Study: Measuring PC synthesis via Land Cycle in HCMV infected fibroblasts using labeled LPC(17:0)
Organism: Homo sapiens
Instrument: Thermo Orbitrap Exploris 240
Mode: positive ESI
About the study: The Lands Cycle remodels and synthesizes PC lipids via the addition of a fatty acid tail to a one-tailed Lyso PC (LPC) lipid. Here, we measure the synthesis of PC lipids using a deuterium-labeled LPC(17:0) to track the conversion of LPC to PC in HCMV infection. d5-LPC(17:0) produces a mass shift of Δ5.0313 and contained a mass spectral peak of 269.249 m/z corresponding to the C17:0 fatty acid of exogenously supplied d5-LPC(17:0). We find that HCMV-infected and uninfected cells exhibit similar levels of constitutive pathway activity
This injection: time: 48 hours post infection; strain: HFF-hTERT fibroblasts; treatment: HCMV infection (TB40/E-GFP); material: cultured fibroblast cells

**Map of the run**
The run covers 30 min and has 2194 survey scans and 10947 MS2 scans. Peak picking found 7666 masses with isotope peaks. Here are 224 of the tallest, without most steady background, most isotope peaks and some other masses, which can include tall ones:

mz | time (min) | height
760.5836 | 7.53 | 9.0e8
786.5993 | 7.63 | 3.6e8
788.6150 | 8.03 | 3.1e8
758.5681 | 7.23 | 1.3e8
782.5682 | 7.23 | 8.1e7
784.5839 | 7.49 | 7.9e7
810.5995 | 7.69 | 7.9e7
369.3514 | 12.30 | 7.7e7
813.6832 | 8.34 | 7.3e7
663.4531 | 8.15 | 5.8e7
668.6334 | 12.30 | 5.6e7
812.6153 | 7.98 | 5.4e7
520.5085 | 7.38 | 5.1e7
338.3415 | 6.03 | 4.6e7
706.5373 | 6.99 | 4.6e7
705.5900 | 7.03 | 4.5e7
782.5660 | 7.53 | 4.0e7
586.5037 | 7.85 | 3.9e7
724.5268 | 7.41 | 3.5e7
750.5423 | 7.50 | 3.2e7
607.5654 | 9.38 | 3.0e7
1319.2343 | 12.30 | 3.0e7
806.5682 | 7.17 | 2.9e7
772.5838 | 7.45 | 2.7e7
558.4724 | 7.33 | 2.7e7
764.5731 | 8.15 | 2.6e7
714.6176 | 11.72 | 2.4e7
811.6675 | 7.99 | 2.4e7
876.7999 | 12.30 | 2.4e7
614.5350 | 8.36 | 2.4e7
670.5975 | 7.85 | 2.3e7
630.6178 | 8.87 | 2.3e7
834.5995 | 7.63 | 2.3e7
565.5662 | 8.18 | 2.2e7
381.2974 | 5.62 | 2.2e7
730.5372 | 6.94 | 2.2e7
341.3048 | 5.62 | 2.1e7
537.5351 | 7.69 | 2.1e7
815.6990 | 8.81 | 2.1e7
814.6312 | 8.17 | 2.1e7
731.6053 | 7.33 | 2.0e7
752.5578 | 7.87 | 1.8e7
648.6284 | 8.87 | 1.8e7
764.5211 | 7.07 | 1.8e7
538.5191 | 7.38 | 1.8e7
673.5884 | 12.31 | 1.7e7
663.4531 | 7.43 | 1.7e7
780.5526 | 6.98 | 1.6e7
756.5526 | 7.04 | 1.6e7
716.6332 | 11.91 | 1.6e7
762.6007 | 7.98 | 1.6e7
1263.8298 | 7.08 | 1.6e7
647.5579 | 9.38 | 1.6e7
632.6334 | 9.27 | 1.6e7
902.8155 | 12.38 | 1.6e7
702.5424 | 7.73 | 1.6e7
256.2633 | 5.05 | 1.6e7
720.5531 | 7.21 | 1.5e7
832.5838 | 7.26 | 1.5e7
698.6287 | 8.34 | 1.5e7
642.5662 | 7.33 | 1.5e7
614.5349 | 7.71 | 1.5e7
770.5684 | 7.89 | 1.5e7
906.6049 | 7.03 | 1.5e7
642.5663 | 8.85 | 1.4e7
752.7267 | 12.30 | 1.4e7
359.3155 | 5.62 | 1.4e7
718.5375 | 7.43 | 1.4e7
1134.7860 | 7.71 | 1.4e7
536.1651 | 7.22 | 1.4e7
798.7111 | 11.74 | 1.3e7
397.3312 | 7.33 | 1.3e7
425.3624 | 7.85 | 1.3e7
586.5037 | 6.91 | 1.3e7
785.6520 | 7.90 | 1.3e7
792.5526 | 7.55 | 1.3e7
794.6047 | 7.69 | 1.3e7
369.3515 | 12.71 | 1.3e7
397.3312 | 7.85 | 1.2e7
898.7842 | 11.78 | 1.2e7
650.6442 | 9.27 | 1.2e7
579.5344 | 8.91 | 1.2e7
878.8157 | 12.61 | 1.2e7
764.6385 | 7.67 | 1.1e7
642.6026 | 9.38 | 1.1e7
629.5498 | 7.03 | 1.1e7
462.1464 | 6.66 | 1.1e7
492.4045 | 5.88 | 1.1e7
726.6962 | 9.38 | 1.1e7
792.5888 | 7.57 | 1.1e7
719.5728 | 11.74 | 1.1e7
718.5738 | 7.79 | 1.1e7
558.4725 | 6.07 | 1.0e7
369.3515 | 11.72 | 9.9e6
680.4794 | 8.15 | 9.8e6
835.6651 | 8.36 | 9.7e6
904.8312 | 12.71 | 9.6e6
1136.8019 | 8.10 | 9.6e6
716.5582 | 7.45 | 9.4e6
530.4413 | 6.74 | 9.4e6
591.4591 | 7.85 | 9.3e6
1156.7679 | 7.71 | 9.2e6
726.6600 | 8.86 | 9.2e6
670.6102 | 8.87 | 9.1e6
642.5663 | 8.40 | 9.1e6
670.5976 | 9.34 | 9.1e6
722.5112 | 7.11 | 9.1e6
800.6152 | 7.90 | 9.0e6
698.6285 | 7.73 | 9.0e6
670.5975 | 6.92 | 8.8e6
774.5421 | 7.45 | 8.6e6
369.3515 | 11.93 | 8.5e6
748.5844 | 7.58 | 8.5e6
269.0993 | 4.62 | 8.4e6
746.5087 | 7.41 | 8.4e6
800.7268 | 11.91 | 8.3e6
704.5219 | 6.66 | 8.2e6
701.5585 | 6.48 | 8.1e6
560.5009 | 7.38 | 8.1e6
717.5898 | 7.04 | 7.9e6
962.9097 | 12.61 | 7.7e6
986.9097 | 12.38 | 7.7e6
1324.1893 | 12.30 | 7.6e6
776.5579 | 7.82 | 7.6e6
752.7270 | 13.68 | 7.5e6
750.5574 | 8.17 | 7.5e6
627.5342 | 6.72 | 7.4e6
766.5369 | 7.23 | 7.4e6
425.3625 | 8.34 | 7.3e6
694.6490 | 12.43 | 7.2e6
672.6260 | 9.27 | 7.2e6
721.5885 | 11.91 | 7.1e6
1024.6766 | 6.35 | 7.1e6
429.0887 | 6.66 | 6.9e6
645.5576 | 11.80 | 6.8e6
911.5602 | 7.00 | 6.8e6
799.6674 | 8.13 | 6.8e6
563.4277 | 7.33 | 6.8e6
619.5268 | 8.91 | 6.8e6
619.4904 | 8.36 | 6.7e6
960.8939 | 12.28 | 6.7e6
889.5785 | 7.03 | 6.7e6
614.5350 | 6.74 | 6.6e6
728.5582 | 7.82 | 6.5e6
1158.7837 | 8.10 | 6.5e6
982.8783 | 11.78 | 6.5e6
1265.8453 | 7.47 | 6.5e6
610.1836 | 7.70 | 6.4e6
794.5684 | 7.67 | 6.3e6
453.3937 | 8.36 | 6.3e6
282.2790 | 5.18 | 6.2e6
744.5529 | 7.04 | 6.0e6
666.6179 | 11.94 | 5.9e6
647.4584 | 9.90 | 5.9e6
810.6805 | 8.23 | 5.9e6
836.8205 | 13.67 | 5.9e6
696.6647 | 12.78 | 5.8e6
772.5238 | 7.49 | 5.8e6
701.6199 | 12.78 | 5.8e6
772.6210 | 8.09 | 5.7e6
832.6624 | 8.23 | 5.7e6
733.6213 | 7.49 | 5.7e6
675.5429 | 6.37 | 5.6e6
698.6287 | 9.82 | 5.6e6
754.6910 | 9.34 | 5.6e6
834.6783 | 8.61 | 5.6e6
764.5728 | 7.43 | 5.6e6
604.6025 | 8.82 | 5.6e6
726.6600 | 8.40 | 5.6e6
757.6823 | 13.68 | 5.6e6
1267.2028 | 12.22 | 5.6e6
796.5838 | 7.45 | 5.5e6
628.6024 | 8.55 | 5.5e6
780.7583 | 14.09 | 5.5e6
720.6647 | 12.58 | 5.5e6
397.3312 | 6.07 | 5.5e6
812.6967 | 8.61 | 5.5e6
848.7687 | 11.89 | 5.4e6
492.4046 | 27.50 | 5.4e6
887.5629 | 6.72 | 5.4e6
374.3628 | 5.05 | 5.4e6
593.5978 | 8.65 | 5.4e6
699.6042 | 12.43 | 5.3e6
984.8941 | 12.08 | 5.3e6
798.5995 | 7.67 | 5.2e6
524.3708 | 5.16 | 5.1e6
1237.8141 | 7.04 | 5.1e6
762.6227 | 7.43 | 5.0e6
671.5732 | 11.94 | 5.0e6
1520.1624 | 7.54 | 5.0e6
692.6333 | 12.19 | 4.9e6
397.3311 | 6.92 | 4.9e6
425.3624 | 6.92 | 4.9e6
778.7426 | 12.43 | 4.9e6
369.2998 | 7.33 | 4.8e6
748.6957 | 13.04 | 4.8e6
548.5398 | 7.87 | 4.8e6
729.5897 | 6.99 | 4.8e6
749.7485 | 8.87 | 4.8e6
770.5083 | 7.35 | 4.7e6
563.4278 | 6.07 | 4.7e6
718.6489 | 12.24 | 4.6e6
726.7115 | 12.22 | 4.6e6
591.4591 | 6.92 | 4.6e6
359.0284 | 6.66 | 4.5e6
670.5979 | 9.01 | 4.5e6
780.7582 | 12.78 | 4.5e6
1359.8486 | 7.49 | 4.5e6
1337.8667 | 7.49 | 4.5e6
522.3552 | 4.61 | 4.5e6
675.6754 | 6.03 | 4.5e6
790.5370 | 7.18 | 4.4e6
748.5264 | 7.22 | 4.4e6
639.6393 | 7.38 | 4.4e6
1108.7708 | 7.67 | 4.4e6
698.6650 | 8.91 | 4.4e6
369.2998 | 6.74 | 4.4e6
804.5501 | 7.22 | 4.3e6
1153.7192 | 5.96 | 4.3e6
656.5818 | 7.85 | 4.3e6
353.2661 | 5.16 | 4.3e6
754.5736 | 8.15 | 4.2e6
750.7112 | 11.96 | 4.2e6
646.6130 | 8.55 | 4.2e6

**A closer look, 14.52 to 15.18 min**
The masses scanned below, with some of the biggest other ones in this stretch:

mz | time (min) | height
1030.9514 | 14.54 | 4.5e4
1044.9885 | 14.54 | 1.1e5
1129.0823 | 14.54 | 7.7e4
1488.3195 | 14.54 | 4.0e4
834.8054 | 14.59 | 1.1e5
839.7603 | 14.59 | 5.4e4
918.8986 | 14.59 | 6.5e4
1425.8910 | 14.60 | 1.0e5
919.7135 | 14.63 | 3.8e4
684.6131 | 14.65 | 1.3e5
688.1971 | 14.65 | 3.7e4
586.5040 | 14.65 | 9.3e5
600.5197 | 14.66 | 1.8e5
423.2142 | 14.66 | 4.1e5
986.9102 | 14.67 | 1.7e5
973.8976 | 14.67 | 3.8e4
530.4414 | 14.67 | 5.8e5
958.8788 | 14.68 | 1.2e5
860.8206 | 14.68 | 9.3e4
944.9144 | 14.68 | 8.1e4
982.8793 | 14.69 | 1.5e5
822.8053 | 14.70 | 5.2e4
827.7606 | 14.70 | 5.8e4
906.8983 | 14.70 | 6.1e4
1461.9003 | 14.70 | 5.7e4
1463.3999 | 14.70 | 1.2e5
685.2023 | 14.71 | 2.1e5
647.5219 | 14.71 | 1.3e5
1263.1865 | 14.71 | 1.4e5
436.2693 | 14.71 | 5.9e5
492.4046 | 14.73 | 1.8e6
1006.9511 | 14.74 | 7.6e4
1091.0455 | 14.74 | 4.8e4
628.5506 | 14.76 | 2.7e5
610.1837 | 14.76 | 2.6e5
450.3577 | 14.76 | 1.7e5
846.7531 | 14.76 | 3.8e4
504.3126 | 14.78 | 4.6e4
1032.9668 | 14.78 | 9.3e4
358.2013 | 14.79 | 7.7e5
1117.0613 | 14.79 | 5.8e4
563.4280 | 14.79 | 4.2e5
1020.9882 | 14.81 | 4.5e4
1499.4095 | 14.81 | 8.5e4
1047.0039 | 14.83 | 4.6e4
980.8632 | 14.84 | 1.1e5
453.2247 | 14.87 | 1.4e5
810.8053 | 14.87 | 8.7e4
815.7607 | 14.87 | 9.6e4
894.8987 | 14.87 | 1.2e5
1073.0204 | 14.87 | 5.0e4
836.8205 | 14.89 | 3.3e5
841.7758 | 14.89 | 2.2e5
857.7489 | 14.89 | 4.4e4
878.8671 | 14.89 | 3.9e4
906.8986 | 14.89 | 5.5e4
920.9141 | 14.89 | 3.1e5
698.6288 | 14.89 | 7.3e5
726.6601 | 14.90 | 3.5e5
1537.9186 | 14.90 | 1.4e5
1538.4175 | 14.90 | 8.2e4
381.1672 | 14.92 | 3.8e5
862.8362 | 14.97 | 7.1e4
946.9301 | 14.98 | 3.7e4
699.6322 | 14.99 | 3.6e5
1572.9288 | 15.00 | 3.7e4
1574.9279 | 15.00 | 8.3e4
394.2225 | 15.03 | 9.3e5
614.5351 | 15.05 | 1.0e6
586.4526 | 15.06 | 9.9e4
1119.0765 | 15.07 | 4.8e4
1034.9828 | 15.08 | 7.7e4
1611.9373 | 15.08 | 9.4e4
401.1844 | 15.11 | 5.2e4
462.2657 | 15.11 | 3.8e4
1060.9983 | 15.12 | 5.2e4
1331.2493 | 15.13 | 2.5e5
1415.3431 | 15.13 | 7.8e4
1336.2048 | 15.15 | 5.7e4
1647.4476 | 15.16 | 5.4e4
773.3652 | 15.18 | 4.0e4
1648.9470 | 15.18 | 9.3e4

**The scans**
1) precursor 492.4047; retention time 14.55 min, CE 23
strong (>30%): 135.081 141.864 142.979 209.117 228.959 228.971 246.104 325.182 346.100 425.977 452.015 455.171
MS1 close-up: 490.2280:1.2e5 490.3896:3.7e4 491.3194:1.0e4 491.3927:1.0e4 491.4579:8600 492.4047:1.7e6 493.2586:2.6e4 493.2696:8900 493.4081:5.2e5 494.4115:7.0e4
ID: Best ion formula, uncertain: C30H54NO4+. This scan alone may not settle the call. Much of the strong signal is not assigned to this ion.

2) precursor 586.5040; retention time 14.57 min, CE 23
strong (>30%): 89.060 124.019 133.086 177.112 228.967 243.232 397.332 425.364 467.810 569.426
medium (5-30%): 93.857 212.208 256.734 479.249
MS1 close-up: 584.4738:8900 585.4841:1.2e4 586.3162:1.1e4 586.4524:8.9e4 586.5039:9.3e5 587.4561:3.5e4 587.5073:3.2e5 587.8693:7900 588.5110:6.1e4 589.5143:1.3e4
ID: Best ion formula, uncertain: C34H68NO6+.
Assigned peaks: 425.364 C26H49O4+; 397.332 C24H45O4+; 243.232 C15H31O2+

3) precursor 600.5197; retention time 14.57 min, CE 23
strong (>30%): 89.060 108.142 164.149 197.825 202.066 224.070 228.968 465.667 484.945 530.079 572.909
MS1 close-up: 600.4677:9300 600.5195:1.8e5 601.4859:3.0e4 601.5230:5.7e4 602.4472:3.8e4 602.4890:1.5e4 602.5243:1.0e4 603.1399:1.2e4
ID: Best ion formula, uncertain: C35H70NO6+. This scan alone may not settle the call. Much of the strong signal is not assigned to this ion.

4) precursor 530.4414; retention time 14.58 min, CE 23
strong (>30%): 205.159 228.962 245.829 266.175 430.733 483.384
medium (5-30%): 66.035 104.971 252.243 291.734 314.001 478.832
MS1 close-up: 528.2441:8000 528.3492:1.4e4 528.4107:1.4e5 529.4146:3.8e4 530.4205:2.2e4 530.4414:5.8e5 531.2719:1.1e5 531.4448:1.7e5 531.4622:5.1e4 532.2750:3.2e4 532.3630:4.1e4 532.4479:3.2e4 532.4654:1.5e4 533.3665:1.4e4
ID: Best ion formula, uncertain: C30H60NO6+. This scan alone may not settle the call. Much of the strong signal is not assigned to this ion.

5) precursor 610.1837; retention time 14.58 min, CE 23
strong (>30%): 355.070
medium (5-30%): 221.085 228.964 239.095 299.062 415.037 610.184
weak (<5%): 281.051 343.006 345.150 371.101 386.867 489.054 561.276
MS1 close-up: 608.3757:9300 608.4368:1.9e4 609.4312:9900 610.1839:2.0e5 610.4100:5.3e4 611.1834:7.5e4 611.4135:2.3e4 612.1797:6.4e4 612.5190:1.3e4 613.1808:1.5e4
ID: Reads as siloxane background ion. Confidence 0.95.

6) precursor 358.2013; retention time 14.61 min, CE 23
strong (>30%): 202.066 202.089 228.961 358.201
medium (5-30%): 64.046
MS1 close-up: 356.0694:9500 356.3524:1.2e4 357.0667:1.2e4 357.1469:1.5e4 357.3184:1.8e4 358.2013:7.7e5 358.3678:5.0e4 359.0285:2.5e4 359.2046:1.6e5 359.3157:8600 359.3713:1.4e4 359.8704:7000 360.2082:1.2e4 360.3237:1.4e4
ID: Best ion formula, uncertain: C21H28NO4+.

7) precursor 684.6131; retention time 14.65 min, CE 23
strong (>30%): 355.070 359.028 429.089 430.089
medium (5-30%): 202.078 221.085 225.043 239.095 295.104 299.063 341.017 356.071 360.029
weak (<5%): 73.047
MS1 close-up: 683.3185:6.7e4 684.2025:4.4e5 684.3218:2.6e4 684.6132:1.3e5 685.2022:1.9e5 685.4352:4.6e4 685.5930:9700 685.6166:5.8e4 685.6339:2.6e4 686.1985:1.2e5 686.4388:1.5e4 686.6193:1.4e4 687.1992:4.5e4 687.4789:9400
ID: Reads as siloxane background ion. Confidence 0.95. The spectrum may be mixed.

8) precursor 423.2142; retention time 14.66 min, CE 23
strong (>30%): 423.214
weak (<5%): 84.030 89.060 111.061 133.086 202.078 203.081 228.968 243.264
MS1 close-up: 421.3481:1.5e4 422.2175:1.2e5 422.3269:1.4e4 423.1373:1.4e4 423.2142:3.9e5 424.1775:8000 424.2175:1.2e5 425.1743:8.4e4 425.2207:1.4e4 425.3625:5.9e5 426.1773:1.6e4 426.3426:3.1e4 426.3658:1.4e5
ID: Unknown.

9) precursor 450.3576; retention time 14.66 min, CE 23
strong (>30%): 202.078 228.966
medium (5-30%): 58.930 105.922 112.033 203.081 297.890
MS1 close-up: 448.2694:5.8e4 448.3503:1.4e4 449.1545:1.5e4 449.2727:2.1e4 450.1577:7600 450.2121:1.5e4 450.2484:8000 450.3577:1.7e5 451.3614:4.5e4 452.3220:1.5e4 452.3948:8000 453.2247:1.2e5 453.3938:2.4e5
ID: Best ion formula, uncertain: C27H48NO4+. This scan alone may not settle the call.

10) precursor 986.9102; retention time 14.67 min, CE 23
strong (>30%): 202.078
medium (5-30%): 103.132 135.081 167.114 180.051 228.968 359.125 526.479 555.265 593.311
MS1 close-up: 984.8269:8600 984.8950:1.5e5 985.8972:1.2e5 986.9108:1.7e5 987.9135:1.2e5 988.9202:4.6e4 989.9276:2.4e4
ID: Likely formula C63H116O6 ([M+NH4]+, ion C63H120NO6+).

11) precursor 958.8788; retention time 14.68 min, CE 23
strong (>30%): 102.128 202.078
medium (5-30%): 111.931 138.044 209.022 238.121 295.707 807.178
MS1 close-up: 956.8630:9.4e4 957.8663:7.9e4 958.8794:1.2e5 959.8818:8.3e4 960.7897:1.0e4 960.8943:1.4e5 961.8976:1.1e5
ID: Best ion formula, uncertain: C61H116NO6+. Confidence 0.82.
Assigned peaks: 202.078 C16H10+•

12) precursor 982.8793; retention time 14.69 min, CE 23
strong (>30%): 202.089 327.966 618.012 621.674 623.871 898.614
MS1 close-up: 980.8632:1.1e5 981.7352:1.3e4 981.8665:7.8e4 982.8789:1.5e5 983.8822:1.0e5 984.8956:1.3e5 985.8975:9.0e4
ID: Best ion formula, uncertain: C63H116NO6+.

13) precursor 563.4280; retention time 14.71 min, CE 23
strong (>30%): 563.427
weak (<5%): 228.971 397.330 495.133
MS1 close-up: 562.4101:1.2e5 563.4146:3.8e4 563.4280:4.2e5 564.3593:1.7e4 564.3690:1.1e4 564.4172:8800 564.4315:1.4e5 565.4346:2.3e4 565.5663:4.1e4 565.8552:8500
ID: Best ion formula, uncertain: C32H60NaO6+.

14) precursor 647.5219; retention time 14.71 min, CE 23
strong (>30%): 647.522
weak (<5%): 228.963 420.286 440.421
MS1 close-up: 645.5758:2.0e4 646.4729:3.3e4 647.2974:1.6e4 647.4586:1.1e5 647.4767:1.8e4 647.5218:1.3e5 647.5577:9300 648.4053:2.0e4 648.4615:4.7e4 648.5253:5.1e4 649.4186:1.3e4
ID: Ion formula C38H72NaO6+; adduct and structure open. Another ion of the same compound would help confirm this. The spectrum may be mixed.

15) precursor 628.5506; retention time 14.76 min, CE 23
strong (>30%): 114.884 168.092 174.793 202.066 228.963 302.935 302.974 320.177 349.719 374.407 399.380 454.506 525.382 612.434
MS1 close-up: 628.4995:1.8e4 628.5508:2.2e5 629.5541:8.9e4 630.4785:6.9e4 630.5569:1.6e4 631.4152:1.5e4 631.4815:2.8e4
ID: Best ion formula, uncertain: C37H74NO6+. This scan alone may not settle the call. Much of the strong signal is not assigned to this ion.

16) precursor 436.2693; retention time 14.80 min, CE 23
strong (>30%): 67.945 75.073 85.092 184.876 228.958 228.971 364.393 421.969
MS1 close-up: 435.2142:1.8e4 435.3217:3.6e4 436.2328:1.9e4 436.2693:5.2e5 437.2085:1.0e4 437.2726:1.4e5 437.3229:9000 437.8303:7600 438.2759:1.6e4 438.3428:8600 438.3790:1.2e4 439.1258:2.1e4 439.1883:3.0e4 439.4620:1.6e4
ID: Best ion formula, uncertain: C24H38NO6+. This scan alone may not settle the call. Much of the strong signal is not assigned to this ion.

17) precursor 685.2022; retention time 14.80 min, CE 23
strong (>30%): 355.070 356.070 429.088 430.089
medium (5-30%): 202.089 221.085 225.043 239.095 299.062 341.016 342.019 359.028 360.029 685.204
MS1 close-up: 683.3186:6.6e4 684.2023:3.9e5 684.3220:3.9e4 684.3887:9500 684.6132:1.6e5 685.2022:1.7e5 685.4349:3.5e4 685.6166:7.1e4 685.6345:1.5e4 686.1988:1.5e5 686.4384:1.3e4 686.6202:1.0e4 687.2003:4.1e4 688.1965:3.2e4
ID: Reads as siloxane background ion. Confidence 0.95. The spectrum may be mixed.

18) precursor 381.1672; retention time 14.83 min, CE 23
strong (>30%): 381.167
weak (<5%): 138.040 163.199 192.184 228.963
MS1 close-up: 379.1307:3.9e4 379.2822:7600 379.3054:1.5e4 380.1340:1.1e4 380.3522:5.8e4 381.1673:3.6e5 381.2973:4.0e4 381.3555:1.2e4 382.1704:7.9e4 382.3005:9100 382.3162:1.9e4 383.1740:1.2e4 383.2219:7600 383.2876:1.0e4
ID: Best ion formula, uncertain: C21H26NaO5+.

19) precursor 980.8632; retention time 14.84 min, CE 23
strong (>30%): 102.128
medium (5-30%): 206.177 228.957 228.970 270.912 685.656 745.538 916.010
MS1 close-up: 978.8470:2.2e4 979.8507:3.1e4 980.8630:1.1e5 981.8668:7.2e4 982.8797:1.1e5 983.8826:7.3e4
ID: Best ion formula, uncertain: C63H114NO6+. This scan alone may not settle the call. Confidence 0.82.

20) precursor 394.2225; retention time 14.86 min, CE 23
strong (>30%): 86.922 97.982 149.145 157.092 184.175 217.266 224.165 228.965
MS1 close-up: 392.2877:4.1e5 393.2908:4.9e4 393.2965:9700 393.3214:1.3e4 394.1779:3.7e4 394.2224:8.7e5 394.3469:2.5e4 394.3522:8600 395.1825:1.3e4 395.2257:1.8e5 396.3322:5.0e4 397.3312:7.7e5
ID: Best ion formula, uncertain: C21H32NO6+. This scan alone may not settle the call. Much of the strong signal is not assigned to this ion.

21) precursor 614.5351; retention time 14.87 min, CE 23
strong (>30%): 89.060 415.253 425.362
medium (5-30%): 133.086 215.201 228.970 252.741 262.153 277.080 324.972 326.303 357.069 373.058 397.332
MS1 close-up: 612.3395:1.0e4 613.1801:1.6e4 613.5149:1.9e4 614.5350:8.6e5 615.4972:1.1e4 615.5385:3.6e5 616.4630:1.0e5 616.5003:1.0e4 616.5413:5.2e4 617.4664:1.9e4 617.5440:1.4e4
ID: Likely formula C36H68O6 ([M+NH4]+, ion C36H72NO6+).

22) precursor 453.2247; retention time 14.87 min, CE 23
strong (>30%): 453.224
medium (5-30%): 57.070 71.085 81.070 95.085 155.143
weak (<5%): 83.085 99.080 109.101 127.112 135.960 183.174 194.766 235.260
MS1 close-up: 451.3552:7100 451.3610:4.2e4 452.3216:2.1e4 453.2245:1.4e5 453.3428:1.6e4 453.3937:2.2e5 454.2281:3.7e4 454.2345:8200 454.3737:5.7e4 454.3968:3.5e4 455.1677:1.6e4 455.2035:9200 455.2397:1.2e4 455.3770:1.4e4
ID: Ranked ion formulas (unconfirmed): C20H38O9P+ 0.57; C25H34NaO6+ 0.24. Top candidate: [M+H]+ of C20H37O9P. Under C20H38O9P+: assigned ions: 183.174 C12H23O+, 155.143 C10H19O+, 127.112 C8H15O+, 109.101 C8H13+, 99.080 C6H11O+, 95.085 C7H11+, 83.085 C6H11+, 81.070 C6H9+, 71.085 C5H11+, 57.070 C4H9+. The spectrum may be mixed.

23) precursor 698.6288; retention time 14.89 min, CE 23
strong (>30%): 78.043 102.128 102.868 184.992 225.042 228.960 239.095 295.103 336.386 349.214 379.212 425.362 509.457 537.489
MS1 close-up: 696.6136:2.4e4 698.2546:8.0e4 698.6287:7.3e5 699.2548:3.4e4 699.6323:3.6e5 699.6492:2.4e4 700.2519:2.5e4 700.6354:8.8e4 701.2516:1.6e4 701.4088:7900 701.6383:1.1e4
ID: Best ion formula, uncertain: C42H84NO6+.

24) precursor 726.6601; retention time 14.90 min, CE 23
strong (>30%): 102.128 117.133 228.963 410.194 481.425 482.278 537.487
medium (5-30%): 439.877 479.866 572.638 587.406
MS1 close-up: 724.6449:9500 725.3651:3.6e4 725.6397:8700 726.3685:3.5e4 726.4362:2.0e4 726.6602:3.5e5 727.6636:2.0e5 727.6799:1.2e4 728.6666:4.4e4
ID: Best ion formula, uncertain: C44H88NO6+.

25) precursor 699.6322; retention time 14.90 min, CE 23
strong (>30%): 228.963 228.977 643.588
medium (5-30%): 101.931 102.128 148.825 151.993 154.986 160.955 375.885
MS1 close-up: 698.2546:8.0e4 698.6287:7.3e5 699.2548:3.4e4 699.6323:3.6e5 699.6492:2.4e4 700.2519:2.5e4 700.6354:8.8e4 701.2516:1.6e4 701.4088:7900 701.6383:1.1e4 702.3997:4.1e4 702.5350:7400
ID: Best ion formula, uncertain: C42H84NO6+. What was isolated is the M+1 isotope of that ion.

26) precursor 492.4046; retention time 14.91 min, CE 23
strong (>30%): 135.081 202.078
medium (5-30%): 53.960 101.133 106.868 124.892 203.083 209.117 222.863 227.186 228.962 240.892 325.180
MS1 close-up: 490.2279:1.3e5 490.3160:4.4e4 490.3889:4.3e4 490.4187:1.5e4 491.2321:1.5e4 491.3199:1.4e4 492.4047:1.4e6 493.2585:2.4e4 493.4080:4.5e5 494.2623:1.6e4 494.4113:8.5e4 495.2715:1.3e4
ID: Best ion formula, uncertain: C30H54NO4+. This scan alone may not settle the call.

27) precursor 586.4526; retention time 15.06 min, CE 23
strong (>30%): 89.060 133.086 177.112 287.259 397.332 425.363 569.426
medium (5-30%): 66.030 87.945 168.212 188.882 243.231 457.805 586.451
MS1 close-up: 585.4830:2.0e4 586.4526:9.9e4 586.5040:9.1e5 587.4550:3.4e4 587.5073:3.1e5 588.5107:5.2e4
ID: [M+NH4]+ of C29H60O10; a weak lead is CCCCCCCCCCCOCCOCCOCCOCCOCCOCCOCCOCCOCCO or something close to it. Confidence 0.50. The spectrum may be mixed.
Structure candidates for C29H60O10 [M+NH4]+, most likely first: 28% CCCCCCCCCCCOCCOCCOCCOCCOCCOCCOCCOCCOCCO; 72% other
Assigned peaks: 586.451 C29H64NO10+ (precursor); 569.426 C29H61O10+ (NH3 lost); 425.363 C26H49O4+; 243.231 C15H31O2+; 177.112 C8H17O4+; 133.086 C6H13O3+; 89.060 C4H9O2+

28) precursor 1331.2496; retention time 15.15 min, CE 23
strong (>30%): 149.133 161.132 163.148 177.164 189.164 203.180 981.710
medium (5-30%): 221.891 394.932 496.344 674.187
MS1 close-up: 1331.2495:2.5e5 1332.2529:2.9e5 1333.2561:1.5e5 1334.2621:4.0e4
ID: Unknown.

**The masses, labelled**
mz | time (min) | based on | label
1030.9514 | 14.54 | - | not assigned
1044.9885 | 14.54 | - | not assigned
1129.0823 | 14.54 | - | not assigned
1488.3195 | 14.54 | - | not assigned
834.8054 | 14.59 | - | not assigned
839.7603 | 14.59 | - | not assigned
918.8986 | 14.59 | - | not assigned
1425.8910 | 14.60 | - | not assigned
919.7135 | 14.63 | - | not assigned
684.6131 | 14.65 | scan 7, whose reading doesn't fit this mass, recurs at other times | not assigned (perhaps background, or a peak's tail)
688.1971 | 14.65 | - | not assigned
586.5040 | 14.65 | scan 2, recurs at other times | tentatively C34H68NO6+ (perhaps background, or a peak's tail)
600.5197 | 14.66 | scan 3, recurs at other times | tentatively C35H70NO6+ (the spectrum may be mixed) (perhaps background, or a peak's tail)
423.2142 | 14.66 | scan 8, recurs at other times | not assigned (perhaps background, or a peak's tail)
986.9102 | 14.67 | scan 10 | probably C63H116O6 [M+NH4]+
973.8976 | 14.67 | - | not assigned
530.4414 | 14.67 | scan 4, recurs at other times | tentatively C30H60NO6+ (the spectrum may be mixed) (perhaps background, or a peak's tail)
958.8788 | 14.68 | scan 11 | tentatively C61H116NO6+
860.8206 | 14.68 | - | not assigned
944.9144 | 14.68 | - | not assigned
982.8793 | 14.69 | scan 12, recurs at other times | tentatively C63H116NO6+ (perhaps background, or a peak's tail)
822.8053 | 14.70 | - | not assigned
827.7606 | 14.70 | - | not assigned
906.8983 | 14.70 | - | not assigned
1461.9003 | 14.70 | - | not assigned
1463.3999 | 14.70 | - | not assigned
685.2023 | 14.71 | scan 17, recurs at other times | probably a siloxane background ion (perhaps background, or a peak's tail)
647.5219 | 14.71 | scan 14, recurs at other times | probably C38H72NaO6+ (the spectrum may be mixed) (perhaps background, or a peak's tail)
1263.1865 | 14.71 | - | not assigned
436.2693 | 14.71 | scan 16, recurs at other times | tentatively C24H38NO6+ (the spectrum may be mixed) (perhaps background, or a peak's tail)
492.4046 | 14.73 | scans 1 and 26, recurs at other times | tentatively C30H54NO4+ (the spectrum may be mixed) (perhaps background, or a peak's tail)
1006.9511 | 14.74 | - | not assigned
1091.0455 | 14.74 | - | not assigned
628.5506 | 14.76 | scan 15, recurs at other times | tentatively C37H74NO6+ (the spectrum may be mixed) (perhaps background, or a peak's tail)
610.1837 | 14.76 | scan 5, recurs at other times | probably a siloxane background ion (perhaps background, or a peak's tail)
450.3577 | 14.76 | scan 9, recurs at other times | tentatively C27H48NO4+ (perhaps background, or a peak's tail)
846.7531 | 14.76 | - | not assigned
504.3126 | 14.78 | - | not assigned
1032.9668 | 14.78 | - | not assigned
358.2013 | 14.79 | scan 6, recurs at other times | tentatively C21H28NO4+ (perhaps background, or a peak's tail)
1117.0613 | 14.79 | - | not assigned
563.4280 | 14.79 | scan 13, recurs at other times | tentatively C32H60NaO6+ (perhaps background, or a peak's tail)
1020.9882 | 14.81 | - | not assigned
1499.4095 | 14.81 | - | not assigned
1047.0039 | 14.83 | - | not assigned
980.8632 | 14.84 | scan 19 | tentatively C63H114NO6+
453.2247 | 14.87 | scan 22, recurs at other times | not assigned (perhaps background, or a peak's tail)
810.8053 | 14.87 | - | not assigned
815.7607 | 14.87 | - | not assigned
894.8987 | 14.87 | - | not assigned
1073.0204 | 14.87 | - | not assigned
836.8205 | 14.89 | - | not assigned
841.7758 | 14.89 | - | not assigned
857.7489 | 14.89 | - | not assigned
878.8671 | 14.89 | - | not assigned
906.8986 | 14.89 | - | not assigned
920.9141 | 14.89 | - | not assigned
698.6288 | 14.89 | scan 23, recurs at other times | tentatively C42H84NO6+ (perhaps background, or a peak's tail)
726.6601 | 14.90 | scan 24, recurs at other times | tentatively C44H88NO6+ (perhaps background, or a peak's tail)
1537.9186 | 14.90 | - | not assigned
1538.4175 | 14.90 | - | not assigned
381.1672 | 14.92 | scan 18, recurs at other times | tentatively C21H26NaO5+ (perhaps background, or a peak's tail)
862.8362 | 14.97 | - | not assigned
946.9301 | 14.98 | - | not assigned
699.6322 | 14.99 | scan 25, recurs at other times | perhaps an isotope peak of C42H84NO6+ (perhaps background, or a peak's tail)
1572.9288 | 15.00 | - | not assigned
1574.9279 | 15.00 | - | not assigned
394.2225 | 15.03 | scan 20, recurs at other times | tentatively C21H32NO6+ (the spectrum may be mixed) (perhaps background, or a peak's tail)
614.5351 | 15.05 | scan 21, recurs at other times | probably C36H68O6 [M+NH4]+ (perhaps background, or a peak's tail)
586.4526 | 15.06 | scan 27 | tentatively CCCCCCCCCCCOCCOCCOCCOCCOCCOCCOCCOCCOCCO or an isomer, C29H60O10 [M+NH4]+ (the spectrum may be mixed), usually a lab contaminant
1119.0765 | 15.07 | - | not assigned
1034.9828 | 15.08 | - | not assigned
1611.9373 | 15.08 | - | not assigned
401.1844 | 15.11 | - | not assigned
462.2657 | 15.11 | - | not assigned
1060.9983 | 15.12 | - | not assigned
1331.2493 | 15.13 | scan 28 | not assigned
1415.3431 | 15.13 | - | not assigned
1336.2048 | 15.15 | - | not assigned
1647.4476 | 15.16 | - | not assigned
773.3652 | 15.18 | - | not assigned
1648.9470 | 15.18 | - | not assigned